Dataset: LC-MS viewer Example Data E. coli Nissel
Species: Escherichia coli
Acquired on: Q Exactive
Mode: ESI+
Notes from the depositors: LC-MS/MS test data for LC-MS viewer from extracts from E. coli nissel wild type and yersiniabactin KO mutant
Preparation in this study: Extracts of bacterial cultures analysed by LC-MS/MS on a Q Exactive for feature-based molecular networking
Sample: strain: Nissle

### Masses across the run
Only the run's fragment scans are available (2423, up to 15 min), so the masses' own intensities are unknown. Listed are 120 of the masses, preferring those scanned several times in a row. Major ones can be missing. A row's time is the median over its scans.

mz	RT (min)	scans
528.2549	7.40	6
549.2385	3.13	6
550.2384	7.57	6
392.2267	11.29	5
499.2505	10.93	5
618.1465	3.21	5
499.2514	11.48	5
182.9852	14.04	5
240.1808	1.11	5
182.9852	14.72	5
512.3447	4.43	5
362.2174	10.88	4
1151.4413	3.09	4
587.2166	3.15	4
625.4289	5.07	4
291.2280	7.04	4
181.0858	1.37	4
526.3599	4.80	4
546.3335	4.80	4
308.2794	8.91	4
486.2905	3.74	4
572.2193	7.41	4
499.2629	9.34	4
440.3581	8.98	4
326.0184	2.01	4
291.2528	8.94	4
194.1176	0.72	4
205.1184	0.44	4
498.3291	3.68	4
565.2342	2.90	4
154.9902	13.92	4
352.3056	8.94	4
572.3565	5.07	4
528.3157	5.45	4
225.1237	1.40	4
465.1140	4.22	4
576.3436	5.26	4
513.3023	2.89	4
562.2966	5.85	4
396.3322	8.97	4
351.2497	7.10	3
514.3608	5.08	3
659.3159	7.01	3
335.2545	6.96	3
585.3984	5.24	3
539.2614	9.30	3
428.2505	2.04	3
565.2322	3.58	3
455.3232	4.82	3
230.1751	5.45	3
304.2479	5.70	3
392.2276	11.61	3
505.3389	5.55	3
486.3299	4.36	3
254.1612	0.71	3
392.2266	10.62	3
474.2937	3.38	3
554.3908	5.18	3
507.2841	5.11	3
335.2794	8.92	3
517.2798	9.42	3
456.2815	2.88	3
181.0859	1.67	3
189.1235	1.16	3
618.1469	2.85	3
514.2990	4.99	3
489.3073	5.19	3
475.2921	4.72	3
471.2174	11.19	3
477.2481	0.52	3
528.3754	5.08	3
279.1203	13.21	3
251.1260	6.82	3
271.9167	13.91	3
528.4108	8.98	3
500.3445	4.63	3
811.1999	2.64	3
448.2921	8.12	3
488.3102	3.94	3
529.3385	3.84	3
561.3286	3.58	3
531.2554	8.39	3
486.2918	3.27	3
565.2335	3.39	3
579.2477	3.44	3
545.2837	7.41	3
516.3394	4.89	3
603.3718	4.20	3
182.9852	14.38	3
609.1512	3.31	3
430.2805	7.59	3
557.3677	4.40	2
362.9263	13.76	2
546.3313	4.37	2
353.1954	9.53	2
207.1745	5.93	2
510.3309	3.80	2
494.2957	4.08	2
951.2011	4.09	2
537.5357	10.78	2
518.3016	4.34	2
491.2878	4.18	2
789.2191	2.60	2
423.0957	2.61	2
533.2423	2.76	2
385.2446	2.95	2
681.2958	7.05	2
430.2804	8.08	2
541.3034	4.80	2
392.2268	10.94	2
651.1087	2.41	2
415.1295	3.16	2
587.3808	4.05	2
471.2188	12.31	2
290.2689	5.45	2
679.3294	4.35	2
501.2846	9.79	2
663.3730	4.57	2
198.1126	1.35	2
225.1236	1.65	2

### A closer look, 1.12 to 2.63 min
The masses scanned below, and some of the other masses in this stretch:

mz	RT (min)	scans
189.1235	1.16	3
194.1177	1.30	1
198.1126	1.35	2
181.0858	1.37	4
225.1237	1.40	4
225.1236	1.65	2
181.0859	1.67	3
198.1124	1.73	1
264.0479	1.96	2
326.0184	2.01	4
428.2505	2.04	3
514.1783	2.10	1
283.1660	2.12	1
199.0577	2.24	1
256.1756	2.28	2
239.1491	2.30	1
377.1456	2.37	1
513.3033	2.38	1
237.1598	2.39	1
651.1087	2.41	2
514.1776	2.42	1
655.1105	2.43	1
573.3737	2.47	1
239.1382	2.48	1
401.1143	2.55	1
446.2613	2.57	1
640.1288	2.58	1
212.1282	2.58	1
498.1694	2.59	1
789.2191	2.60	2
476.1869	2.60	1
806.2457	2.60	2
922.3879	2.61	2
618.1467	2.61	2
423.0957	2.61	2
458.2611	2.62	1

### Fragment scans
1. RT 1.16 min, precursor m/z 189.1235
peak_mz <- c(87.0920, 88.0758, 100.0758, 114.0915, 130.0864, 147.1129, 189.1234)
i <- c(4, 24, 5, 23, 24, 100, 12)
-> Likely formula C8H16N2O3 ([M+H]+, ion C8H17N2O3+). Estimated probability 0.97. Likely class: Carboxylic acids and derivatives.
Ranked candidates for C8H16N2O3 [M+H]+: CC(=O)NCCCCN(O)C(C)=O (in silico): 12%; none of these: 88%
Assigned peaks: 189.1234 C8H17N2O3+ (precursor); 147.1129 C6H15N2O2+ loss of C2H2O; 130.0864 C6H12NO2+ loss of C2H5NO; 114.0915 C6H12NO+ loss of C2H5NO2; 100.0758 C5H10NO+ loss of C3H7NO2; 88.0758 C4H10NO+ loss of C4H7NO2; 87.0920 C4H11N2+ loss of C4H6O3

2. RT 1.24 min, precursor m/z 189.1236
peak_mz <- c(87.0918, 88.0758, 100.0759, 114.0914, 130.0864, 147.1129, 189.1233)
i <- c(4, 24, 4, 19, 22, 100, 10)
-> Likely formula C8H16N2O3 ([M+H]+, ion C8H17N2O3+). Estimated probability 0.97. Likely class: Carboxylic acids and derivatives.
Ranked candidates for C8H16N2O3 [M+H]+: CC(=O)NCCCCN(O)C(C)=O (in silico): 12%; none of these: 88%
Assigned peaks: 189.1233 C8H17N2O3+ (precursor); 147.1129 C6H15N2O2+ loss of C2H2O; 130.0864 C6H12NO2+ loss of C2H5NO; 114.0914 C6H12NO+ loss of C2H5NO2; 100.0759 C5H10NO+ loss of C3H7NO2; 88.0758 C4H10NO+ loss of C4H7NO2; 87.0918 C4H11N2+ loss of C4H6O3

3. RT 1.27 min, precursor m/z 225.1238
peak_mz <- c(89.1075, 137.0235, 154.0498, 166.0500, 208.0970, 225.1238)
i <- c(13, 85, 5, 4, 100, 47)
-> Likely formula C11H16N2O3 ([M+H]+, ion C11H17N2O3+). Estimated probability 1.00. Likely class: Benzene and substituted derivatives.
Ranked candidates for C11H16N2O3 [M+H]+: N-(4-aminobutyl)-2,5-dihydroxybenzamide, NCCCCNC(=O)c1cc(O)ccc1O: 25%; N-(4-aminobutyl)-2,4-dihydroxybenzamide, NCCCCNC(=O)c1ccc(O)cc1O (in silico): 5%; Aminochelin, NCCCCNC(=O)c1cccc(O)c1O: 4%; none of these: 66%
Assigned peaks: 225.1238 C11H17N2O3+ (precursor); 208.0970 C11H14NO3+ loss of NH3; 166.0500 C8H8NO3+ loss of C3H9N; 154.0498 C7H8NO3+ loss of C4H9N; 137.0235 C7H5O3+ loss of C4H12N2; 89.1075 C4H13N2+ loss of C7H4O3

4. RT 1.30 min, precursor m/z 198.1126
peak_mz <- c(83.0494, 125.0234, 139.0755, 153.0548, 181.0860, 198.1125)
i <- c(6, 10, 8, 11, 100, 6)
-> Ion formula C10H16NO3+; adduct and structure open. Estimated probability 1.00.
Assigned peaks: 198.1125 C10H16NO3+ (precursor); 181.0860 C10H13O3+ loss of NH3; 153.0548 C8H9O3+ loss of C2H7N; 139.0755 C8H11O2+ loss of C2H5NO; 125.0234 C6H5O3+ loss of C4H11N; 83.0494 C5H7O+ loss of C5H9NO2

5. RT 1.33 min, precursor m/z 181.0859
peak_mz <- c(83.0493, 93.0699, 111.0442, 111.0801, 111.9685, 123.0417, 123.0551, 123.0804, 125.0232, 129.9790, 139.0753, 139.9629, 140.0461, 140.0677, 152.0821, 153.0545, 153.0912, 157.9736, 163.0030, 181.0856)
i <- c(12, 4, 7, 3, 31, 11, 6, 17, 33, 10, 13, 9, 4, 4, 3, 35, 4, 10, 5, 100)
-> Ion formula C10H13O3+; adduct and structure open. Estimated probability 0.98.
Assigned peaks: 181.0856 C10H13O3+ (precursor); 153.0912 C9H13O2+ loss of CO; 153.0545 C8H9O3+ loss of C2H4; 140.0461 C7H8O3+•; 139.0753 C8H11O2+ loss of C2H2O; 125.0232 C6H5O3+ loss of C4H8; 123.0804 C8H11O+ loss of C2H2O2; 111.0801 C7H11O+ loss of C3H2O2; 111.0442 C6H7O2+ loss of C4H6O; 93.0699 C7H9+ loss of C3H4O3; 83.0493 C5H7O+ loss of C5H6O2

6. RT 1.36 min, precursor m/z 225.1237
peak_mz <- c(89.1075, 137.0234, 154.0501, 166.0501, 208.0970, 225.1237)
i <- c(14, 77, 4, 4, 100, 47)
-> Likely formula C11H16N2O3 ([M+H]+, ion C11H17N2O3+). Estimated probability 1.00. Likely class: Benzene and substituted derivatives.
Ranked candidates for C11H16N2O3 [M+H]+: N-(4-aminobutyl)-2,5-dihydroxybenzamide, NCCCCNC(=O)c1cc(O)ccc1O: 25%; N-(4-aminobutyl)-2,4-dihydroxybenzamide, NCCCCNC(=O)c1ccc(O)cc1O (in silico): 5%; Aminochelin, NCCCCNC(=O)c1cccc(O)c1O: 4%; none of these: 66%
Assigned peaks: 225.1237 C11H17N2O3+ (precursor); 208.0970 C11H14NO3+ loss of NH3; 166.0501 C8H8NO3+ loss of C3H9N; 154.0501 C7H8NO3+ loss of C4H9N; 137.0234 C7H5O3+ loss of C4H12N2; 89.1075 C4H13N2+ loss of C7H4O3

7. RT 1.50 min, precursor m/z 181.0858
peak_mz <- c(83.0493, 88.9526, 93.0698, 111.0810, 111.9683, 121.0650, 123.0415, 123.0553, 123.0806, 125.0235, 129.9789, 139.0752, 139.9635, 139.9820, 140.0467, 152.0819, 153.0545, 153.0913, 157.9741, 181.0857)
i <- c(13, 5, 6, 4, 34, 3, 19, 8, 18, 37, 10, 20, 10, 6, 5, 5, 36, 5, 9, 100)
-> Ion formula C10H13O3+; adduct and structure open. Estimated probability 0.98.
Assigned peaks: 181.0857 C10H13O3+ (precursor); 153.0913 C9H13O2+ loss of CO; 153.0545 C8H9O3+ loss of C2H4; 140.0467 C7H8O3+•; 139.0752 C8H11O2+ loss of C2H2O; 125.0235 C6H5O3+ loss of C4H8; 123.0806 C8H11O+ loss of C2H2O2; 121.0650 C8H9O+ loss of C2H4O2; 111.0810 C7H11O+ loss of C3H2O2; 93.0698 C7H9+ loss of C3H4O3; 83.0493 C5H7O+ loss of C5H6O2

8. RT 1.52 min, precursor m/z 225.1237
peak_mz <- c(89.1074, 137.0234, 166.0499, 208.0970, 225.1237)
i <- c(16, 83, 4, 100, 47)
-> Likely formula C11H16N2O3 ([M+H]+, ion C11H17N2O3+). Estimated probability 1.00. Likely class: Benzene and substituted derivatives.
Ranked candidates for C11H16N2O3 [M+H]+: N-(4-aminobutyl)-2,5-dihydroxybenzamide, NCCCCNC(=O)c1cc(O)ccc1O: 25%; N-(4-aminobutyl)-2,4-dihydroxybenzamide, NCCCCNC(=O)c1ccc(O)cc1O (in silico): 5%; Aminochelin, NCCCCNC(=O)c1cccc(O)c1O: 4%; none of these: 66%
Assigned peaks: 225.1237 C11H17N2O3+ (precursor); 208.0970 C11H14NO3+ loss of NH3; 166.0499 C8H8NO3+ loss of C3H9N; 137.0234 C7H5O3+ loss of C4H12N2; 89.1074 C4H13N2+ loss of C7H4O3

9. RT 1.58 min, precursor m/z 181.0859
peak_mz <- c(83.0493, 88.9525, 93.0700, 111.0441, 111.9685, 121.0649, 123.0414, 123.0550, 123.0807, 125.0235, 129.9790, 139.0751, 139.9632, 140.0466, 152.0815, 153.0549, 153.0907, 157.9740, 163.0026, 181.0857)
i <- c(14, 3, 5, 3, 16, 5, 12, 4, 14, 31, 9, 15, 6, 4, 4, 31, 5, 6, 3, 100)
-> Ion formula C10H13O3+; adduct and structure open. Estimated probability 0.98.
Assigned peaks: 181.0857 C10H13O3+ (precursor); 153.0907 C9H13O2+ loss of CO; 153.0549 C8H9O3+ loss of C2H4; 140.0466 C7H8O3+•; 139.0751 C8H11O2+ loss of C2H2O; 125.0235 C6H5O3+ loss of C4H8; 123.0807 C8H11O+ loss of C2H2O2; 121.0649 C8H9O+ loss of C2H4O2; 111.0441 C6H7O2+ loss of C4H6O; 93.0700 C7H9+ loss of C3H4O3; 83.0493 C5H7O+ loss of C5H6O2

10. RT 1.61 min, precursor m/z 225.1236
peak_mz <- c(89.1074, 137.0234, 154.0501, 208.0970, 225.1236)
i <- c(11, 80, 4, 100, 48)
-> Likely formula C11H16N2O3 ([M+H]+, ion C11H17N2O3+). Estimated probability 1.00. Likely class: Benzene and substituted derivatives.
Ranked candidates for C11H16N2O3 [M+H]+: N-(4-aminobutyl)-2,5-dihydroxybenzamide, NCCCCNC(=O)c1cc(O)ccc1O: 25%; N-(4-aminobutyl)-2,4-dihydroxybenzamide, NCCCCNC(=O)c1ccc(O)cc1O (in silico): 5%; Aminochelin, NCCCCNC(=O)c1cccc(O)c1O: 4%; none of these: 66%
Assigned peaks: 225.1236 C11H17N2O3+ (precursor); 208.0970 C11H14NO3+ loss of NH3; 154.0501 C7H8NO3+ loss of C4H9N; 137.0234 C7H5O3+ loss of C4H12N2; 89.1074 C4H13N2+ loss of C7H4O3

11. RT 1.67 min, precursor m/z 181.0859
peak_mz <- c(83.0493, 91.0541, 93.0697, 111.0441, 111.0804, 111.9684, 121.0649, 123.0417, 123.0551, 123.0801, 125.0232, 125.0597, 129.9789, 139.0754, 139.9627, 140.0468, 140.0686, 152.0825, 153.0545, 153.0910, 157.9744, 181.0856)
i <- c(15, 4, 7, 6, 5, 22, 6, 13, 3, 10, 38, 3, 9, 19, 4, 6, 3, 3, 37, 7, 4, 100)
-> Ion formula C10H13O3+; adduct and structure open. Estimated probability 0.98.
Assigned peaks: 181.0856 C10H13O3+ (precursor); 153.0910 C9H13O2+ loss of CO; 153.0545 C8H9O3+ loss of C2H4; 140.0468 C7H8O3+•; 139.0754 C8H11O2+ loss of C2H2O; 125.0597 C7H9O2+ loss of C3H4O; 125.0232 C6H5O3+ loss of C4H8; 123.0801 C8H11O+ loss of C2H2O2; 121.0649 C8H9O+ loss of C2H4O2; 111.0804 C7H11O+ loss of C3H2O2; 111.0441 C6H7O2+ loss of C4H6O; 93.0697 C7H9+ loss of C3H4O3; 91.0541 C7H7+ loss of C3H6O3; 83.0493 C5H7O+ loss of C5H6O2

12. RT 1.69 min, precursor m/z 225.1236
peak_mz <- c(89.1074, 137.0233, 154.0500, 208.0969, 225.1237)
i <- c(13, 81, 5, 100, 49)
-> Likely formula C11H16N2O3 ([M+H]+, ion C11H17N2O3+). Estimated probability 1.00. Likely class: Benzene and substituted derivatives.
Ranked candidates for C11H16N2O3 [M+H]+: N-(4-aminobutyl)-2,5-dihydroxybenzamide, NCCCCNC(=O)c1cc(O)ccc1O: 25%; N-(4-aminobutyl)-2,4-dihydroxybenzamide, NCCCCNC(=O)c1ccc(O)cc1O (in silico): 5%; Aminochelin, NCCCCNC(=O)c1cccc(O)c1O: 4%; none of these: 66%
Assigned peaks: 225.1237 C11H17N2O3+ (precursor); 208.0969 C11H14NO3+ loss of NH3; 154.0500 C7H8NO3+ loss of C4H9N; 137.0233 C7H5O3+ loss of C4H12N2; 89.1074 C4H13N2+ loss of C7H4O3

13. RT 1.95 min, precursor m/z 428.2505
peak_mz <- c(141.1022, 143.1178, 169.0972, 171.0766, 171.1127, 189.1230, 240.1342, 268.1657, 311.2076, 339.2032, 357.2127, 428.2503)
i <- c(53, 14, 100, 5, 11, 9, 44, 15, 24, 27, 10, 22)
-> Likely formula C19H33N5O6 ([M+H]+, ion C19H34N5O6+). Estimated probability 0.99. Likely class: Polypeptides.
Ranked candidates for C19H33N5O6 [M+H]+: CC(N)C(=O)N1CCCC1C(=O)NC(C)C(=O)NC(C(=O)NC(C)C(=O)O)C(C)C (in silico): 22%; none of these: 78%
Assigned peaks: 428.2503 C19H34N5O6+ (precursor); 357.2127 C16H29N4O5+ loss of C3H5NO; 339.2032 C16H27N4O4+ loss of C3H7NO2; 311.2076 C15H27N4O3+ loss of C4H7NO3; 268.1657 C13H22N3O3+ loss of C6H12N2O3; 240.1342 C11H18N3O3+ loss of C8H16N2O3; 189.1230 C8H17N2O3+; 171.1127 C8H15N2O2+; 171.0766 C7H11N2O3+; 169.0972 C8H13N2O2+; 143.1178 C7H15N2O+; 141.1022 C7H13N2O+

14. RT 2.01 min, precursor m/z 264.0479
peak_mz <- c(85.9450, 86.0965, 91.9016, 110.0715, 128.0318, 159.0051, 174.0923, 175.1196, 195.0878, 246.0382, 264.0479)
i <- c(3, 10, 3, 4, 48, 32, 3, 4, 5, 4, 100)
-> [M+Na]+ of C10H11NO6; best candidate, uncertain: N-(2,3-Dihydroxybenzoyl)-serine, O=C(NC(CO)C(=O)O)c1cccc(O)c1O. Estimated probability 0.56.
Ranked candidates for C10H11NO6 [M+Na]+: N-(2,3-Dihydroxybenzoyl)-serine, O=C(NC(CO)C(=O)O)c1cccc(O)c1O: 56%; 2-[(2,6-dihydroxybenzoyl)amino]-3-hydroxypropanoic acid, O=C(NC(CO)C(=O)O)c1c(O)cccc1O: 7%; 2-[(3,4-dihydroxybenzoyl)amino]-3-hydroxypropanoic acid, O=C(NC(CO)C(=O)O)c1ccc(O)c(O)c1: 3%; none of these: 34%
Assigned peaks: 264.0479 C10H11NNaO6+ (precursor); 246.0382 C10H9NNaO5+ loss of H2O; 159.0051 C7H4NaO3+ loss of C3H7NO3; 128.0318 C3H7NNaO3+ loss of C7H4O3

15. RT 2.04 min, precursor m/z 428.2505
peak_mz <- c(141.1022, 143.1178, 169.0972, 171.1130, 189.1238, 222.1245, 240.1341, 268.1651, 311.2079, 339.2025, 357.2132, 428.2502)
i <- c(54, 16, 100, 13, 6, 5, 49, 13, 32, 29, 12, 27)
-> Likely formula C19H33N5O6 ([M+H]+, ion C19H34N5O6+). Estimated probability 0.99. Likely class: Polypeptides.
Ranked candidates for C19H33N5O6 [M+H]+: CC(N)C(=O)N1CCCC1C(=O)NC(C)C(=O)NC(C(=O)NC(C)C(=O)O)C(C)C (in silico): 22%; none of these: 78%
Assigned peaks: 428.2502 C19H34N5O6+ (precursor); 357.2132 C16H29N4O5+ loss of C3H5NO; 339.2025 C16H27N4O4+ loss of C3H7NO2; 311.2079 C15H27N4O3+ loss of C4H7NO3; 268.1651 C13H22N3O3+ loss of C6H12N2O3; 240.1341 C11H18N3O3+ loss of C8H16N2O3; 222.1245 C11H16N3O2+; 189.1238 C8H17N2O3+; 171.1130 C8H15N2O2+; 169.0972 C8H13N2O2+; 143.1178 C7H15N2O+; 141.1022 C7H13N2O+

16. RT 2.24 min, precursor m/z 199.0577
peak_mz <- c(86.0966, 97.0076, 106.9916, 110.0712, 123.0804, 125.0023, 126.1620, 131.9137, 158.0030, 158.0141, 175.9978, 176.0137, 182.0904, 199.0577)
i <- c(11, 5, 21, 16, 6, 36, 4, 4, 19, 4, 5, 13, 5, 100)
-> Not annotated.

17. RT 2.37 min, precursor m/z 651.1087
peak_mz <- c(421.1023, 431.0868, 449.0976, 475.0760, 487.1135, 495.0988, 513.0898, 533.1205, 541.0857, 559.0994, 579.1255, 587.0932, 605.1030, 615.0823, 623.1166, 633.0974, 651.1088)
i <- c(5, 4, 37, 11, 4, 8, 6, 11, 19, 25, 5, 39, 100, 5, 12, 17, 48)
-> Level 4: C20H20F2N8O15 | [M+H]+.
Assigned peaks: 651.1088 C20H21F2N8O15+ (precursor); 633.0974 C20H19F2N8O14+ loss of H2O; 623.1166 C19H21F2N8O14+ loss of CO; 605.1030 C19H19F2N8O13+ loss of CH2O2; 587.0932 C19H17F2N8O12+ loss of CH2O2 + H2O; 579.1255 C18H21F2N8O12+ loss of C2O3

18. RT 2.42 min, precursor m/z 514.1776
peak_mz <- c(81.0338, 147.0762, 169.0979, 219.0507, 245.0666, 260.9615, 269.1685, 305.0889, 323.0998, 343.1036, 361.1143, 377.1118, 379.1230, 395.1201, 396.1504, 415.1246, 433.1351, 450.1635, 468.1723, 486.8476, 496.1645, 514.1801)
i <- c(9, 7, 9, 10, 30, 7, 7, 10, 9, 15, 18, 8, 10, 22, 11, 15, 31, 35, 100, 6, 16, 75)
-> Tentative formulas, best first: C20H28N5O11+ 0.47. Neutral losses: CH2O2 to 468.1723. Fragments with one fitting formula: 147.0762 C5H11N2O3+, 81.0338 C5H5O+.

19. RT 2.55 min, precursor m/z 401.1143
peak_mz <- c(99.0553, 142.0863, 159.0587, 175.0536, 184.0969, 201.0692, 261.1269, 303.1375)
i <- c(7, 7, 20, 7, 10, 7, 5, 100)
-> Likely S-acetylphosphopantotheine, CC(=O)SCCNC(=O)CCNC(=O)C(O)C(C)(C)COP(=O)(O)O (C13H25N2O8PS, [M+H]+). Estimated probability 0.70. Likely class: Carboxylic acids and derivatives.
Ranked candidates for C13H25N2O8PS [M+H]+: S-acetylphosphopantotheine, CC(=O)SCCNC(=O)CCNC(=O)C(O)C(C)(C)COP(=O)(O)O: 70%; none of these: 30%
Assigned peaks: 303.1375 C13H23N2O4S+ from *CC(C)(C)C(O)C(=O)NCCC(=O)NCCSC(C)=O; 261.1269 C11H21N2O3S+ loss of C2H5O5P; 201.0692 C8H13N2O2S+; 184.0969 C9H14NO3+; 175.0536 C6H11N2O2S+; 159.0587 C6H11N2OS+; 142.0863 C7H12NO2+; 99.0553 C4H7N2O+

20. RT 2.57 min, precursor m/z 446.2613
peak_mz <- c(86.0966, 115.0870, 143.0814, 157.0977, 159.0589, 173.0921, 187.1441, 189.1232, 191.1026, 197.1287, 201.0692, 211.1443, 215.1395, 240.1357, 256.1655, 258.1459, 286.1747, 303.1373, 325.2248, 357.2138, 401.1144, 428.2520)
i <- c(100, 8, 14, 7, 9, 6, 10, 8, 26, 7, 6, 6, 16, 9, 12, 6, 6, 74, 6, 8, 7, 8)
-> Fragments with one fitting formula: 173.0921 C7H13N2O3+, 157.0977 C7H13N2O2+, 143.0814 C6H11N2O2+, 115.0870 C5H11N2O+, 86.0966 C5H12N+.

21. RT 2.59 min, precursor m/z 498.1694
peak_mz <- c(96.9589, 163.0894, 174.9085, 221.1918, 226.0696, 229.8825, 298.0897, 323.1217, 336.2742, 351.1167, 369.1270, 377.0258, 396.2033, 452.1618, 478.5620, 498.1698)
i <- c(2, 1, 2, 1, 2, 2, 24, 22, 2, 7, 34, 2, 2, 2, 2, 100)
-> Likely (anNAM)-Ae, CC(=O)NC1C2OCC(O2)C(O)C1OC(C)C(=O)NC(C)C(=O)NC(CCC(=O)O)C(=O)O or a close isomer (C19H29N3O11, [M+Na]+). Estimated probability 0.84. Likely class: Carboxylic acids and derivatives.
Assigned peaks: 498.1698 C19H29N3NaO11+ (precursor); 369.1270 C14H22N2NaO8+ loss of C5H7NO3; 351.1167 C14H20N2NaO7+ loss of C5H9NO4; 323.1217 C13H20N2NaO6+ loss of C6H9NO5; 298.0897 C11H17NNaO7+; 226.0696 C8H13NNaO5+

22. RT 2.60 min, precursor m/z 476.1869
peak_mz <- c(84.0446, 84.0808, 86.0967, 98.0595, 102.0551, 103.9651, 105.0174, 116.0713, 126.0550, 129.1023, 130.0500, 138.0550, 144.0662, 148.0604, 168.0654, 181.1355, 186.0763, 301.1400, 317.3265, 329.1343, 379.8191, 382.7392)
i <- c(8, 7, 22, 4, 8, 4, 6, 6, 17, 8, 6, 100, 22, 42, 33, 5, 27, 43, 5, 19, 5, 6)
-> Elutes with scan 21, and the two masses fit one molecule, C19H29N3O11, as [M+Na]+ there and [M+H]+ here. [M+H]+ of (anNAM)-Ae (C19H29N3O11); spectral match. CC(=O)NC1C2OCC(O2)C(O)C1OC(C)C(=O)NC(C)C(=O)NC(CCC(=O)O)C(=O)O. Belongs to Organic acids and derivatives > Carboxylic acids and derivatives.
Assigned peaks: 329.1343 C14H21N2O7+ from *C(=O)C(C)NC(=O)C(C)OC1C(O)C2COC(O2)C1NC(C)=O; 301.1400 C13H21N2O6+ from *C(C)NC(=O)C(C)OC1C(O)C2COC(O2)C1NC(C)=O; 186.0763 C8H12NO4+ from *C1C(O)C2COC(O2)C1NC(C)=O; 168.0654 C8H10NO3+; 148.0604 C5H10NO4+ from *NC(CCC(=O)O)C(=O)O; 144.0662 C6H10NO3+; 138.0550 C7H8NO2+; 130.0500 C5H8NO3+; 129.1023 C6H13N2O+; 126.0550 C6H8NO2+; 116.0713 C5H10NO2+; 102.0551 C4H8NO2+; 98.0595 C5H8NO+; 84.0808 C5H10N+

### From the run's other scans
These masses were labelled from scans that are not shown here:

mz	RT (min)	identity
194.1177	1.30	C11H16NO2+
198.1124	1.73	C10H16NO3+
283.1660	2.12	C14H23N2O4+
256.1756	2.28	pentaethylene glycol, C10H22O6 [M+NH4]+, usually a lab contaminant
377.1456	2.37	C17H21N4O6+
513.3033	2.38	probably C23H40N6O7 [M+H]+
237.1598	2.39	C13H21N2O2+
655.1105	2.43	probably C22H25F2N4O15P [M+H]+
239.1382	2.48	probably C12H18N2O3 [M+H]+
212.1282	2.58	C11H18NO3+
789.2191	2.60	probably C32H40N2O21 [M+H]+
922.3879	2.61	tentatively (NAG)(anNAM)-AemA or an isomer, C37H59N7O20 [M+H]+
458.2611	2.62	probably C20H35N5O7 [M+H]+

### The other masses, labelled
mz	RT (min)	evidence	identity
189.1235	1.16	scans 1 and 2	probably C8H16N2O3 [M+H]+
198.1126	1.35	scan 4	C10H16NO3+
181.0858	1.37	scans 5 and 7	C10H13O3+
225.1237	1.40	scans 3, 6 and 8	probably C11H16N2O3 [M+H]+
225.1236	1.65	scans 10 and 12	probably C11H16N2O3 [M+H]+
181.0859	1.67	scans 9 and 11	C10H13O3+
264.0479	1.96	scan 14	tentatively N-(2,3-Dihydroxybenzoyl)-serine, C10H11NO6 [M+Na]+
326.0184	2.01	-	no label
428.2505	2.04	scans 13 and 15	probably C19H33N5O6 [M+H]+
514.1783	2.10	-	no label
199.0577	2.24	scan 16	no label
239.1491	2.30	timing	probably [M+H]+ of the molecule that gives 256.1756 (pentaethylene glycol), usually a lab contaminant
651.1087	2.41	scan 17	probably C20H20F2N8O15 [M+H]+
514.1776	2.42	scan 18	no label
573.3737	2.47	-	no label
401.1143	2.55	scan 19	likely S-acetylphosphopantotheine, C13H25N2O8PS [M+H]+
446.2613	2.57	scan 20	no label
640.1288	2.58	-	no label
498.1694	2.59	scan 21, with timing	probably [M+Na]+ of the molecule that gives 476.1869 (putatively (anNAM)-Ae)
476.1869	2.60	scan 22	putatively (anNAM)-Ae, C19H29N3O11 [M+H]+
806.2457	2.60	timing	probably [M+NH4]+ of the molecule that gives 789.2191 (C32H40N2O21)
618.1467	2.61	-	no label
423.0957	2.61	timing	probably [M+Na]+ of the molecule that gives 401.1143 (likely S-acetylphosphopantotheine)

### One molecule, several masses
- At 2.28 min, 2 masses probably come from one molecule, pentaethylene glycol (C10H22O6), usually a lab contaminant: 256.1756 [M+NH4]+ and 239.1491 [M+H]+.
- At 2.55 min, 2 masses probably come from one molecule, likely S-acetylphosphopantotheine (C13H25N2O8PS): 401.1143 [M+H]+ and 423.0957 [M+Na]+.
- At 2.60 min, 2 masses probably come from one molecule, C32H40N2O21: 789.2191 [M+H]+ and 806.2457 [M+NH4]+.
- At 2.60 min, 2 masses probably come from one molecule, putatively (anNAM)-Ae (C19H29N3O11): 476.1869 [M+H]+ and 498.1694 [M+Na]+.